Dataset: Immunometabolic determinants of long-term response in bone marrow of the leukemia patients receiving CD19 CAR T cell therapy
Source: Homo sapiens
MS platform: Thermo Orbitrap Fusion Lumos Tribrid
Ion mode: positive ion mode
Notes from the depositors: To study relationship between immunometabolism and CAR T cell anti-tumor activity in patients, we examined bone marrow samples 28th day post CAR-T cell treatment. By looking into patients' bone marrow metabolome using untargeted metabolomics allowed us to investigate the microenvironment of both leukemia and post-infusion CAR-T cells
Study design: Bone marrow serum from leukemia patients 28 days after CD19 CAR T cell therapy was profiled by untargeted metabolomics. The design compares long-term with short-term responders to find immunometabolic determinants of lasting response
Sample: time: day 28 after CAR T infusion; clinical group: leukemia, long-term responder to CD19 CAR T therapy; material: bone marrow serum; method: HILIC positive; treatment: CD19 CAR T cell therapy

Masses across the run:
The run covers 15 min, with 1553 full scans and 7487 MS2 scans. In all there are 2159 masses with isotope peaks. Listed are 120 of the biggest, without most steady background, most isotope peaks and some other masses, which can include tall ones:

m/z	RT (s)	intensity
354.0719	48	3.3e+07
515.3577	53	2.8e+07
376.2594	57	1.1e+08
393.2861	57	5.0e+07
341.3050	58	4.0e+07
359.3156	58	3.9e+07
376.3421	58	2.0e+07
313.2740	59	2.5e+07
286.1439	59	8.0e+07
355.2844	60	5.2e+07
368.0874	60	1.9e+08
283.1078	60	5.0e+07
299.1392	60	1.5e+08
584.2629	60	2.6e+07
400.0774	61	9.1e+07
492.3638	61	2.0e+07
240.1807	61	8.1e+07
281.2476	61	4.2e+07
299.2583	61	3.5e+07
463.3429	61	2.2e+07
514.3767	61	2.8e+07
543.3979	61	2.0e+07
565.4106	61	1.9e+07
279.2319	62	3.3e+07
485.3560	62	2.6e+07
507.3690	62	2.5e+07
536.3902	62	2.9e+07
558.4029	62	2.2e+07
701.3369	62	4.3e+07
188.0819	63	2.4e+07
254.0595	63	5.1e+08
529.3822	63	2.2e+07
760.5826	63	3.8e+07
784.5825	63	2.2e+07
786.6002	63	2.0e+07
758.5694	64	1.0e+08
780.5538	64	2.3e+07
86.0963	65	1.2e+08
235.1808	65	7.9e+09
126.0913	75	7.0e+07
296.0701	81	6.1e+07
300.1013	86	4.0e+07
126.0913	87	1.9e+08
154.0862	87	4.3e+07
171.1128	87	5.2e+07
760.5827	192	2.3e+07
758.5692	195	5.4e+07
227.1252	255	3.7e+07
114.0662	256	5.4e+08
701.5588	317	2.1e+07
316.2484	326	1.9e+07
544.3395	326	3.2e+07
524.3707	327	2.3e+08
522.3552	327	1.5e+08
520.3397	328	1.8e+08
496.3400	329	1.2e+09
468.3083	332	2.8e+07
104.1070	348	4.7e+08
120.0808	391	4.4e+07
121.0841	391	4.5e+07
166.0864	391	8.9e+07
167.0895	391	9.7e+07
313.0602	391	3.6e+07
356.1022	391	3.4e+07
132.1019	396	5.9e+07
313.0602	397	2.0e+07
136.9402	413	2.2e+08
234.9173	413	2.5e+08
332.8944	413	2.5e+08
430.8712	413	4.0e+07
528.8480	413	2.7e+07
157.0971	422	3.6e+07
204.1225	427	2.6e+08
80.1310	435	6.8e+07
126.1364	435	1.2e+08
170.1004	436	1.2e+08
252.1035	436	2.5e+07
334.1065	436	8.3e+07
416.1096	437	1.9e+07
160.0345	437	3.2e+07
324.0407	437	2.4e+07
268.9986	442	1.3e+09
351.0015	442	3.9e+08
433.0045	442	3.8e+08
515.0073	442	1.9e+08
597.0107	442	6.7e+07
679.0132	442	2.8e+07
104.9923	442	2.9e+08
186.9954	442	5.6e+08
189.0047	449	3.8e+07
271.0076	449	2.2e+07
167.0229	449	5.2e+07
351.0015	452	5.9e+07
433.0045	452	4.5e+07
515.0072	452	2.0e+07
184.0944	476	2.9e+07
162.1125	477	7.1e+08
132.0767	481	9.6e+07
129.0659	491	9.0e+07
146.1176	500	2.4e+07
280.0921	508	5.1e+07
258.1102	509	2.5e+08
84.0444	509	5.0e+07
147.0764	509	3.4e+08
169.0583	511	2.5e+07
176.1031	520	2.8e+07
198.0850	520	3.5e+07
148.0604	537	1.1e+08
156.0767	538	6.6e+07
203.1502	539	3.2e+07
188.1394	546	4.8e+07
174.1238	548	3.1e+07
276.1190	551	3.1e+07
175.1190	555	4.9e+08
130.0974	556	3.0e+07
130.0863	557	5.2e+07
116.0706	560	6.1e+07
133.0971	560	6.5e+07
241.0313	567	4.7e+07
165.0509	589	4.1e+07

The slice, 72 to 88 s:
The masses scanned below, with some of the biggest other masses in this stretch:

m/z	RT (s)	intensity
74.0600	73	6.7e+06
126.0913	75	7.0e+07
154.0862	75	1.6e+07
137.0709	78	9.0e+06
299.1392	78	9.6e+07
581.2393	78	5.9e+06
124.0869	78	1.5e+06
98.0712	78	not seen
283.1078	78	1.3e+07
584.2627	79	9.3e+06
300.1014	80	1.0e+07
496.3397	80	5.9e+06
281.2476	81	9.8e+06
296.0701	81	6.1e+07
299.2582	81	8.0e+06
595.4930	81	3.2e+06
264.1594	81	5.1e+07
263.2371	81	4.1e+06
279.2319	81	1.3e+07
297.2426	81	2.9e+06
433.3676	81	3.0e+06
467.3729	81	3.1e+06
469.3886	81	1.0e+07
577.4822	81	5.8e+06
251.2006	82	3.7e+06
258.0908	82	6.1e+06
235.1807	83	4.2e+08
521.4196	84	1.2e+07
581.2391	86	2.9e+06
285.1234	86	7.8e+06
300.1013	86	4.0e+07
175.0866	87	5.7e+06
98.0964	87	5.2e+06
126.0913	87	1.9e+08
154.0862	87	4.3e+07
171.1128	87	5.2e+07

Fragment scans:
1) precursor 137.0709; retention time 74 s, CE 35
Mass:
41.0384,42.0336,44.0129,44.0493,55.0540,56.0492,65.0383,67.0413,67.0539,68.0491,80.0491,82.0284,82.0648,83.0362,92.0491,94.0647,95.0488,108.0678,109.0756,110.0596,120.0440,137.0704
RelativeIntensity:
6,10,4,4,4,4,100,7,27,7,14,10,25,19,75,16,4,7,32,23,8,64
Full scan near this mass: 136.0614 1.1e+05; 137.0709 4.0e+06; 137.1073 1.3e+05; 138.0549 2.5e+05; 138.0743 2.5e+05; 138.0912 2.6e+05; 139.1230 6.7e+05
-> The ion is C7H9N2O+. Estimated probability 1.00.
Peak assignments:
41.0384 C3H5+ (loss of C4H4N2O)
42.0336 C2H4N+ (loss of C5H5NO)
44.0129 CH2NO+ (loss of C6H7N)
44.0493 C2H6N+ (loss of C5H3NO)
65.0383 C5H5+ (loss of C2H4N2O)
67.0539 C5H7+ (loss of C2H2N2O)
68.0491 C4H6N+ (loss of C3H3NO)
80.0491 C5H6N+ (loss of C2H3NO)
82.0284 C4H4NO+ (loss of C3H5N)
82.0648 C5H8N+ (loss of C2HNO)
92.0491 C6H6N+ (loss of CH3NO)
94.0647 C6H8N+ (loss of HNCO)
109.0756 C6H9N2+ (loss of CO)
110.0596 C6H8NO+ (loss of HCN)
120.0440 C7H6NO+ (loss of NH3)
137.0704 precursor

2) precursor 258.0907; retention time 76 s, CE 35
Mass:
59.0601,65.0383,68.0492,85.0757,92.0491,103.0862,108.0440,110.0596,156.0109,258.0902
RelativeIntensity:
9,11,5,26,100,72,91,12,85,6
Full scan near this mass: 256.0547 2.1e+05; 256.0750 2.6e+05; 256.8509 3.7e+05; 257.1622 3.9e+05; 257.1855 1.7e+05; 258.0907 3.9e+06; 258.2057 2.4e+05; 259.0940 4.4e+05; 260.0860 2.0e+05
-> C10H16N3O3S+; most likely C10H15N3O3S as [M+H]+. No structure assigned. Estimated probability 0.97. Likely class: Benzene and substituted derivatives.
Peak assignments:
59.0601 C2H7N2+ (loss of C8H9NO3S)
65.0383 C5H5+ (loss of C5H11N3O3S)
68.0492 C4H6N+ (loss of C6H10N2O3S)
85.0757 C4H9N2+ (loss of C6H7NO3S)
92.0491 C6H6N+ (loss of C4H10N2O3S)
103.0862 C4H11N2O+ (loss of C6H5NO2S)
108.0440 C6H6NO+ (loss of C4H10N2O2S)
110.0596 C6H8NO+ (loss of C4H8N2O2S)
156.0109 C6H6NO2S+ (loss of C4H10N2O)
258.0902 precursor

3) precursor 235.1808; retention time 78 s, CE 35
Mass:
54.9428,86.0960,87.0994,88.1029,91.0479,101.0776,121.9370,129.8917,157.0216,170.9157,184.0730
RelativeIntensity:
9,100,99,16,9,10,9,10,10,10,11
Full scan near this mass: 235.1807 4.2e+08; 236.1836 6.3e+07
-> C14H23N2O+; most likely C14H22N2O as [M+H]+. No structure assigned. Some main peaks are unassigned, so the spectrum may be mixed.

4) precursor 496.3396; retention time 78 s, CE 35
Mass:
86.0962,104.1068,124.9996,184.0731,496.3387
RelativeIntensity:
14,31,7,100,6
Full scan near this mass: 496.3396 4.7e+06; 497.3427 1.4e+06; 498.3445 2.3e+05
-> Lipid: LPC 16:0 (C24H50NO7P, [M+H]+). Branching and the place of the chain on the backbone are not determined.
Peak assignments:
86.0962 C5H12N+
104.1068 C5H14NO+
124.9996 C2H6O4P+
184.0731 C5H15NO4P+
496.3387 precursor

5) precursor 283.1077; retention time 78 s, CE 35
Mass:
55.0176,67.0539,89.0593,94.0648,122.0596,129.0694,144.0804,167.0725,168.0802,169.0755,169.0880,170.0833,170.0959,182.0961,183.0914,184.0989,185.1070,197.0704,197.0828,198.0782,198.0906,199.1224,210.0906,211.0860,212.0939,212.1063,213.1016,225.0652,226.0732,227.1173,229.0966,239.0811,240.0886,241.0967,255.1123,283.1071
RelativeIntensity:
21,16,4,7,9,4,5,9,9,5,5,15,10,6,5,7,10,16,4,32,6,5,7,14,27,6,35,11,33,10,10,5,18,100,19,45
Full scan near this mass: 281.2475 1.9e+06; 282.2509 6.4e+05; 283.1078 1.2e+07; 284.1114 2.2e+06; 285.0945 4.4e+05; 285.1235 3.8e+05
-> The ion is C16H15N2O3+. Estimated probability 0.99.
Peak assignments:
55.0176 C3H3O+
67.0539 C5H7+
94.0648 C6H8N+ (loss of C10H7NO3)
122.0596 C7H8NO+ (loss of C9H7NO2)
129.0694 C10H9+ (loss of C6H6N2O3)
144.0804 C10H10N+ (loss of C6H5NO3)
168.0802 C12H10N+ (loss of C4H5NO3)
169.0755 C11H9N2+ (loss of C5H6O3)
170.0833 C11H10N2+•
170.0959 C12H12N+ (loss of C4H3NO3)
182.0961 C13H12N+ (loss of C3H3NO3)
183.0914 C12H11N2+ (loss of C4H4O3)
185.1070 C12H13N2+ (loss of C4H2O3)
197.0704 C12H9N2O+ (loss of C4H6O2)
198.0782 C12H10N2O+•
198.0906 C13H12NO+ (loss of C3H3NO2)
199.1224 C13H15N2+ (loss of C3O3)
210.0906 C14H12NO+ (loss of C2H3NO2)
211.0860 C13H11N2O+ (loss of C3H4O2)
212.0939 C13H12N2O+•
212.1063 C14H14NO+ (loss of C2HNO2)
213.1016 C13H13N2O+ (loss of C3H2O2)
225.0652 C13H9N2O2+ (loss of C3H6O)
226.0732 C13H10N2O2+•
227.1173 C14H15N2O+ (loss of C2O2)
229.0966 C13H13N2O2+ (loss of C3H2O)
239.0811 C14H11N2O2+ (loss of C2H4O)
240.0886 C14H12N2O2+•
241.0967 C14H13N2O2+ (loss of C2H2O)
255.1123 C15H15N2O2+ (loss of CO)
283.1071 precursor

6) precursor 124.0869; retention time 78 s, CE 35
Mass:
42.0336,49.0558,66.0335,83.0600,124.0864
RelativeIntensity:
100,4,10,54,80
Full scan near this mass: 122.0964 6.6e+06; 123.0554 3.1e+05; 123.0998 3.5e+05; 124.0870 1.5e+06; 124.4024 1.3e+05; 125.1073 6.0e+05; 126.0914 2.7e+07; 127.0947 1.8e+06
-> The ion is C6H10N3+. Estimated probability 0.98.
Peak assignments:
42.0336 C2H4N+ (loss of C4H6N2)
66.0335 C4H4N+ (loss of C2H6N2)
83.0600 C4H7N2+ (loss of C2H3N)
124.0864 precursor

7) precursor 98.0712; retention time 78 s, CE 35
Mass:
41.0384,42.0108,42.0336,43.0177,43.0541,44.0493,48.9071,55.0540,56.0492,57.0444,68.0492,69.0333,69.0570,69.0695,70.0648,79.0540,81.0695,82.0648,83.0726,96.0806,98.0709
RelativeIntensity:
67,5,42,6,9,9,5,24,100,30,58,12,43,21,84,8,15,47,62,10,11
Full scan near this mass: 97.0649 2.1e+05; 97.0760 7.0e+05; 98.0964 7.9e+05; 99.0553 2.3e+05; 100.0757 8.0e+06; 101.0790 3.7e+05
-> The ion is C4H8N3+.

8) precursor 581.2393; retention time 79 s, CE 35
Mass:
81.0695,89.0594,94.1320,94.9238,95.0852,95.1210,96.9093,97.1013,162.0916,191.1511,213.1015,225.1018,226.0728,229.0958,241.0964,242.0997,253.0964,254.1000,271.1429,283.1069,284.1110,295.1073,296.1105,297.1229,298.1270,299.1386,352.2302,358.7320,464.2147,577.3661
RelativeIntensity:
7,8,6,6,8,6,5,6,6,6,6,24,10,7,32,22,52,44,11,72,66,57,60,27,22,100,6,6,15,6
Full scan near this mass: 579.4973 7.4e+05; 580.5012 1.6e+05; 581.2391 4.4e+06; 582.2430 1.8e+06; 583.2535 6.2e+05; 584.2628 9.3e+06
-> Tentative composition C33H33N4O6+. This scan alone may not settle the call. Estimated probability 0.73.
Peak assignments:
81.0695 C6H9+
95.0852 C7H11+
97.1013 C7H13+
162.0916 C10H12NO+
213.1015 C13H13N2O+
225.1018 C14H13N2O+
229.0958 C13H13N2O2+
241.0964 C14H13N2O2+
242.0997 C9H14N4O4+•
253.0964 C15H13N2O2+
254.1000 C10H14N4O4+•
271.1429 C16H19N2O2+
283.1069 C16H15N2O3+
284.1110 C13H18NO6+
295.1073 C17H15N2O3+
296.1105 C12H16N4O5+•
297.1229 C17H17N2O3+
298.1270 C14H20NO6+
299.1386 C17H19N2O3+

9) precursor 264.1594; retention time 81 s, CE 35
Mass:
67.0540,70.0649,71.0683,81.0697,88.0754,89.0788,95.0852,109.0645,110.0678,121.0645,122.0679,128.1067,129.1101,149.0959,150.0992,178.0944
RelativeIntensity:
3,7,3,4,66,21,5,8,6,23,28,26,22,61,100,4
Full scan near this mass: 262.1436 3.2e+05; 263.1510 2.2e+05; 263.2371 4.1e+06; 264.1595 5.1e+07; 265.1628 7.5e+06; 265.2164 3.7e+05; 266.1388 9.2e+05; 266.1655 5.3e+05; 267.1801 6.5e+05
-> C15H22NO3+; most likely C15H21NO3 as [M+H]+. No structure assigned. Estimated probability 0.96.
Ranked candidates for C15H21NO3 [M+H]+:
1-(4-methoxyphenyl)-2-methyl-2-morpholin-4-ylpropan-1-one, COc1ccc(C(=O)C(C)(C)N2CCOCC2)cc1 27%
1-(3-methoxyphenyl)-2-methyl-2-morpholin-4-ylpropan-1-one, COc1cccc(C(=O)C(C)(C)N2CCOCC2)c1 5%
2-(4-methoxyphenyl)-2-methyl-1-morpholin-4-ylpropan-1-one, COc1ccc(C(C)(C)C(=O)N2CCOCC2)cc1 4%
something else 64%
Peak assignments:
70.0649 C4H8N+ (loss of C11H14O3)
81.0697 C6H9+ (loss of C9H13NO3)
88.0754 C4H10NO+ (loss of C11H12O2)
95.0852 C7H11+ (loss of C8H11NO3)
109.0645 C7H9O+ (loss of C8H13NO2)
121.0645 C8H9O+ (loss of C7H13NO2)
128.1067 C7H14NO+ (loss of C8H8O2)
149.0959 C10H13O+ (loss of C5H9NO2)

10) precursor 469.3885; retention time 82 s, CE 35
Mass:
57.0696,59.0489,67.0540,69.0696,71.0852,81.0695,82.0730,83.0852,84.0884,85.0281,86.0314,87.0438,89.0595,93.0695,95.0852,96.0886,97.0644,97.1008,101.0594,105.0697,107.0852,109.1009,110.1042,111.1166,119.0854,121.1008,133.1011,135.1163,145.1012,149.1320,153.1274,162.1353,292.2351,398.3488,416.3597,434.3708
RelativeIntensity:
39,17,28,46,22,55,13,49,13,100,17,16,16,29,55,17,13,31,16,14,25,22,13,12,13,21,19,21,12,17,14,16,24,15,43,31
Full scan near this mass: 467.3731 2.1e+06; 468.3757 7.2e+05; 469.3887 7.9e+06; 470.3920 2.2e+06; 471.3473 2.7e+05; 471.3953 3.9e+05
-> Formula candidates: C28H53O5+ 0.77. The first would be C28H52O5 as [M+H]+. Under C28H53O5+: assigned product ions: 153.1274 C10H17O+, 149.1320 C11H17+, 145.1012 C11H13+, 135.1163 C10H15+, 133.1011 C10H13+, 121.1008 C9H13+, 119.0854 C9H11+, 111.1166 C8H15+, 109.1009 C8H13+, 107.0852 C8H11+, 105.0697 C8H9+, 101.0594 C5H9O2+, 97.1008 C7H13+, 97.0644 C6H9O+, 95.0852 C7H11+, 93.0695 C7H9+, 87.0438 C4H7O2+, 85.0281 C4H5O2+, 83.0852 C6H11+, 81.0695 C6H9+, 71.0852 C5H11+, 69.0696 C5H9+, 67.0540 C5H7+, 59.0489 C3H7O+, 57.0696 C4H9+. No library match.

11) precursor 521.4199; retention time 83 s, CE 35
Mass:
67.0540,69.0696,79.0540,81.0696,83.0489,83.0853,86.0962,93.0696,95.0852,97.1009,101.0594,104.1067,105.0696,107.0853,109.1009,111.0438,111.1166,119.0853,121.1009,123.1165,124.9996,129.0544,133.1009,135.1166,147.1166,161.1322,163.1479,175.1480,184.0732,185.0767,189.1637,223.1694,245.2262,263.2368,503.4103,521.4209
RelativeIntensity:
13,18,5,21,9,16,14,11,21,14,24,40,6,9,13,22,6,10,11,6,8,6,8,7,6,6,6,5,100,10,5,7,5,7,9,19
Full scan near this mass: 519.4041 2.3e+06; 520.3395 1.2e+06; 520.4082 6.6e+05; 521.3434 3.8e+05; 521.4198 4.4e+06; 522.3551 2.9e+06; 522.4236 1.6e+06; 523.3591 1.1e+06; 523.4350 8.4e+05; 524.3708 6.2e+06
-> By mass alone: 163.1479 C12H19+, 161.1322 C12H17+, 147.1166 C11H15+, 135.1166 C10H15+, 133.1009 C10H13+, 129.0544 C6H9O3+, 123.1165 C9H15+, 121.1009 C9H13+, 119.0853 C9H11+, 111.1166 C8H15+, 111.0438 C6H7O2+, 109.1009 C8H13+, 107.0853 C8H11+, 105.0696 C8H9+, 104.1067 C5H14NO+, 101.0594 C5H9O2+, 97.1009 C7H13+, 95.0852 C7H11+, 93.0696 C7H9+, 86.0962 C5H12N+, 83.0853 C6H11+, 83.0489 C5H7O+, 81.0696 C6H9+, 69.0696 C5H9+, 67.0540 C5H7+. Commonly read as 104.1067 (choline), though other structures fit. No formula scored well. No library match.

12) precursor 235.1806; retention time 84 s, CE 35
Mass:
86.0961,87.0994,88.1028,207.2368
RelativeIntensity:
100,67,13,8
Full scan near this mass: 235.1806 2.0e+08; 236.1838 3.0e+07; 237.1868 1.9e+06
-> C14H23N2O+; most likely C14H22N2O as [M+H]+. No structure assigned. Estimated probability 0.77.
Peak assignments:
86.0961 C5H12N+ (loss of C9H11NO)

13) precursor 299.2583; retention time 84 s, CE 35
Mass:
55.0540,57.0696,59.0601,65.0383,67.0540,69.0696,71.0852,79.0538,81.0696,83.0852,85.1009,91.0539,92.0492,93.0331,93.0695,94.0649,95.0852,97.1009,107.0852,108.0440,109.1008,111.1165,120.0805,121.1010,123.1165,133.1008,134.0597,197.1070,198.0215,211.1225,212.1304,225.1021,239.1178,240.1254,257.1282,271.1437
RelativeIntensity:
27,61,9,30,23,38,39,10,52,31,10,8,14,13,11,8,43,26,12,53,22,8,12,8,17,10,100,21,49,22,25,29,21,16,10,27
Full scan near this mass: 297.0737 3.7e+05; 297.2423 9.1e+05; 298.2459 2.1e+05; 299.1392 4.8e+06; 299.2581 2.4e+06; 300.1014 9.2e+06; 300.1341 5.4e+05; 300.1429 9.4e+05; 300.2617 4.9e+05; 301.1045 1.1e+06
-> By mass alone: 123.1165 C9H15+, 111.1165 C8H15+, 109.1008 C8H13+, 97.1009 C7H13+, 95.0852 C7H11+, 94.0649 C6H8N+, 93.0695 C7H9+, 93.0331 C6H5O+, 92.0492 C6H6N+, 91.0539 C7H7+, 85.1009 C6H13+, 83.0852 C6H11+, 81.0696 C6H9+, 79.0538 C6H7+, 71.0852 C5H11+, 69.0696 C5H9+, 67.0540 C5H7+, 65.0383 C5H5+, 59.0601 C2H7N2+, 57.0696 C4H9+, 55.0540 C4H7+. No formula scored well. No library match. The spectrum may be mixed.

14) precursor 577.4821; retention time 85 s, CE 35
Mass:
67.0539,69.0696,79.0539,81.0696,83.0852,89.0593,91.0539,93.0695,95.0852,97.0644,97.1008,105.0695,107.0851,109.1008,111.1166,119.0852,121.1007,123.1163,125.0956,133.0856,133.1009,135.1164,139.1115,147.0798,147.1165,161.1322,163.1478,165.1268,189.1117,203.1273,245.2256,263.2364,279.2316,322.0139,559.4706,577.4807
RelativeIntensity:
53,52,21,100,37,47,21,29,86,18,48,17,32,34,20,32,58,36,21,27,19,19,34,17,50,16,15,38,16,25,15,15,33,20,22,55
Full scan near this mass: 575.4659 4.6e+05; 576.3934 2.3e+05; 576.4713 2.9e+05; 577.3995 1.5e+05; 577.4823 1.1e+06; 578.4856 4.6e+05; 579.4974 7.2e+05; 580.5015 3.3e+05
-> A weak lead: FA 36:3;O4, C36H66O6, [M+H-H2O]+. Estimated probability 0.65.
Peak assignments:
67.0539 C5H7+
69.0696 C5H9+
79.0539 C6H7+
81.0696 C6H9+
83.0852 C6H11+
91.0539 C7H7+
93.0695 C7H9+
95.0852 C7H11+
97.0644 C6H9O+
97.1008 C7H13+
105.0695 C8H9+
107.0851 C8H11+
109.1008 C8H13+
111.1166 C8H15+
119.0852 C9H11+
121.1007 C9H13+
123.1163 C9H15+
125.0956 C8H13O+
133.1009 C10H13+
135.1164 C10H15+
139.1115 C9H15O+
147.0798 C10H11O+
147.1165 C11H15+
161.1322 C12H17+
163.1478 C12H19+
165.1268 C11H17O+
189.1117 C9H17O4+
203.1273 C10H19O4+
245.2256 C18H29+
263.2364 C18H31O+
279.2316 C18H31O2+
559.4706 C36H63O4+ (loss of H2O)
577.4807 precursor

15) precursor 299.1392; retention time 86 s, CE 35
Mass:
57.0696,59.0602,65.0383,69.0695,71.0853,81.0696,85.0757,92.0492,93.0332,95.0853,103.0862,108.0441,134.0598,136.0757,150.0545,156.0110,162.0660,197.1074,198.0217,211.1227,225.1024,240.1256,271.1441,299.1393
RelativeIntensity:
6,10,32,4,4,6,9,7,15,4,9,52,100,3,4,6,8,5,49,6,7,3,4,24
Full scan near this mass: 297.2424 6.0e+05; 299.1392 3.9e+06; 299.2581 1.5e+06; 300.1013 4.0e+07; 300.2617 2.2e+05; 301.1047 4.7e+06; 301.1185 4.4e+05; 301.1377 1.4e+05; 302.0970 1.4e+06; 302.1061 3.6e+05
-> C17H19N2O3+; most likely C17H18N2O3 as [M+H]+. No structure assigned. This scan alone may not settle the call. Estimated probability 0.74.
Peak assignments:
57.0696 C4H9+
59.0602 C2H7N2+
65.0383 C5H5+
81.0696 C6H9+
85.0757 C4H9N2+
92.0492 C6H6N+
93.0332 C6H5O+
95.0853 C7H11+
103.0862 C4H11N2O+ (loss of C13H8O2)
108.0441 C6H6NO+ (loss of C11H13NO2)
134.0598 C8H8NO+ (loss of C9H11NO2)
197.1074 C13H13N2+ (loss of C4H6O3)
211.1227 C14H15N2+ (loss of C3H4O3)
225.1024 C14H13N2O+ (loss of C3H6O2)
299.1393 precursor

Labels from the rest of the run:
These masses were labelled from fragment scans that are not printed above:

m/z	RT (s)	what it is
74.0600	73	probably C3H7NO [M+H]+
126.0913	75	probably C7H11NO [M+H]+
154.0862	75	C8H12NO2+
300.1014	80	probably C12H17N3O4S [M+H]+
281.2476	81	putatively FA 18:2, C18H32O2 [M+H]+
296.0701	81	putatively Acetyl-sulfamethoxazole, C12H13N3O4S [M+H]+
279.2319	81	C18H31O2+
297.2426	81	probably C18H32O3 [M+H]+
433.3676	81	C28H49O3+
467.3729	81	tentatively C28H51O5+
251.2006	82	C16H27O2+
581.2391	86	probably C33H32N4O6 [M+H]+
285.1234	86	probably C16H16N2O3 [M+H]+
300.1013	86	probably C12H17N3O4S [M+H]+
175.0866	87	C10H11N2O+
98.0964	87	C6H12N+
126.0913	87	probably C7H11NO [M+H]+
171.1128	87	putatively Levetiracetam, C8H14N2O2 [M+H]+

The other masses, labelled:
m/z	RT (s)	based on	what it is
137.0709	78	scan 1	C7H9N2O+
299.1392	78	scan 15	probably C17H18N2O3 [M+H]+
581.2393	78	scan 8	tentatively C33H33N4O6+
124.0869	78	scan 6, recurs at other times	C6H10N3+ (perhaps background, or a peak's tail)
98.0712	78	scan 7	probably C4H8N3+ (not in the survey scan, so doubtful)
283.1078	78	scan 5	C16H15N2O3+
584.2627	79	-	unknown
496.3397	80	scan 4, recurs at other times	LPC 16:0, C24H50NO7P [M+H]+ (perhaps background, or a peak's tail)
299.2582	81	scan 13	unknown
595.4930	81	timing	probably [M+H]+ of the molecule that gives 577.4822 (tentatively FA 36:3;O4)
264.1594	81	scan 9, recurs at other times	probably C15H21NO3 [M+H]+ (perhaps background, or a peak's tail)
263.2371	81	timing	probably [M+H-H2O]+ of the molecule that gives 281.2476 (putatively FA 18:2)
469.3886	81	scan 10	unknown
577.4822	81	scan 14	tentatively FA 36:3;O4, C36H66O6 [M+H-H2O]+
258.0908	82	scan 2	probably C10H15N3O3S [M+H]+
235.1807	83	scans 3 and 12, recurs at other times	probably C14H22N2O [M+H]+ (the spectrum may be mixed) (perhaps background, or a peak's tail)
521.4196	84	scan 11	unknown
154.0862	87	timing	probably [M+H-NH3]+ of the molecule that gives 171.1128 (putatively Levetiracetam)

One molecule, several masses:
- At 81 s, 2 masses probably come from one molecule, putatively FA 18:2 (C18H32O2): 281.2476 [M+H]+ and 263.2371 [M+H-H2O]+.
- At 81 s, 2 masses probably come from one molecule, tentatively FA 36:3;O4 (C36H66O6): 577.4822 [M+H-H2O]+ and 595.4930 [M+H]+.
- At 87 s, 2 masses probably come from one molecule, putatively Levetiracetam (C8H14N2O2): 171.1128 [M+H]+ and 154.0862 [M+H-NH3]+.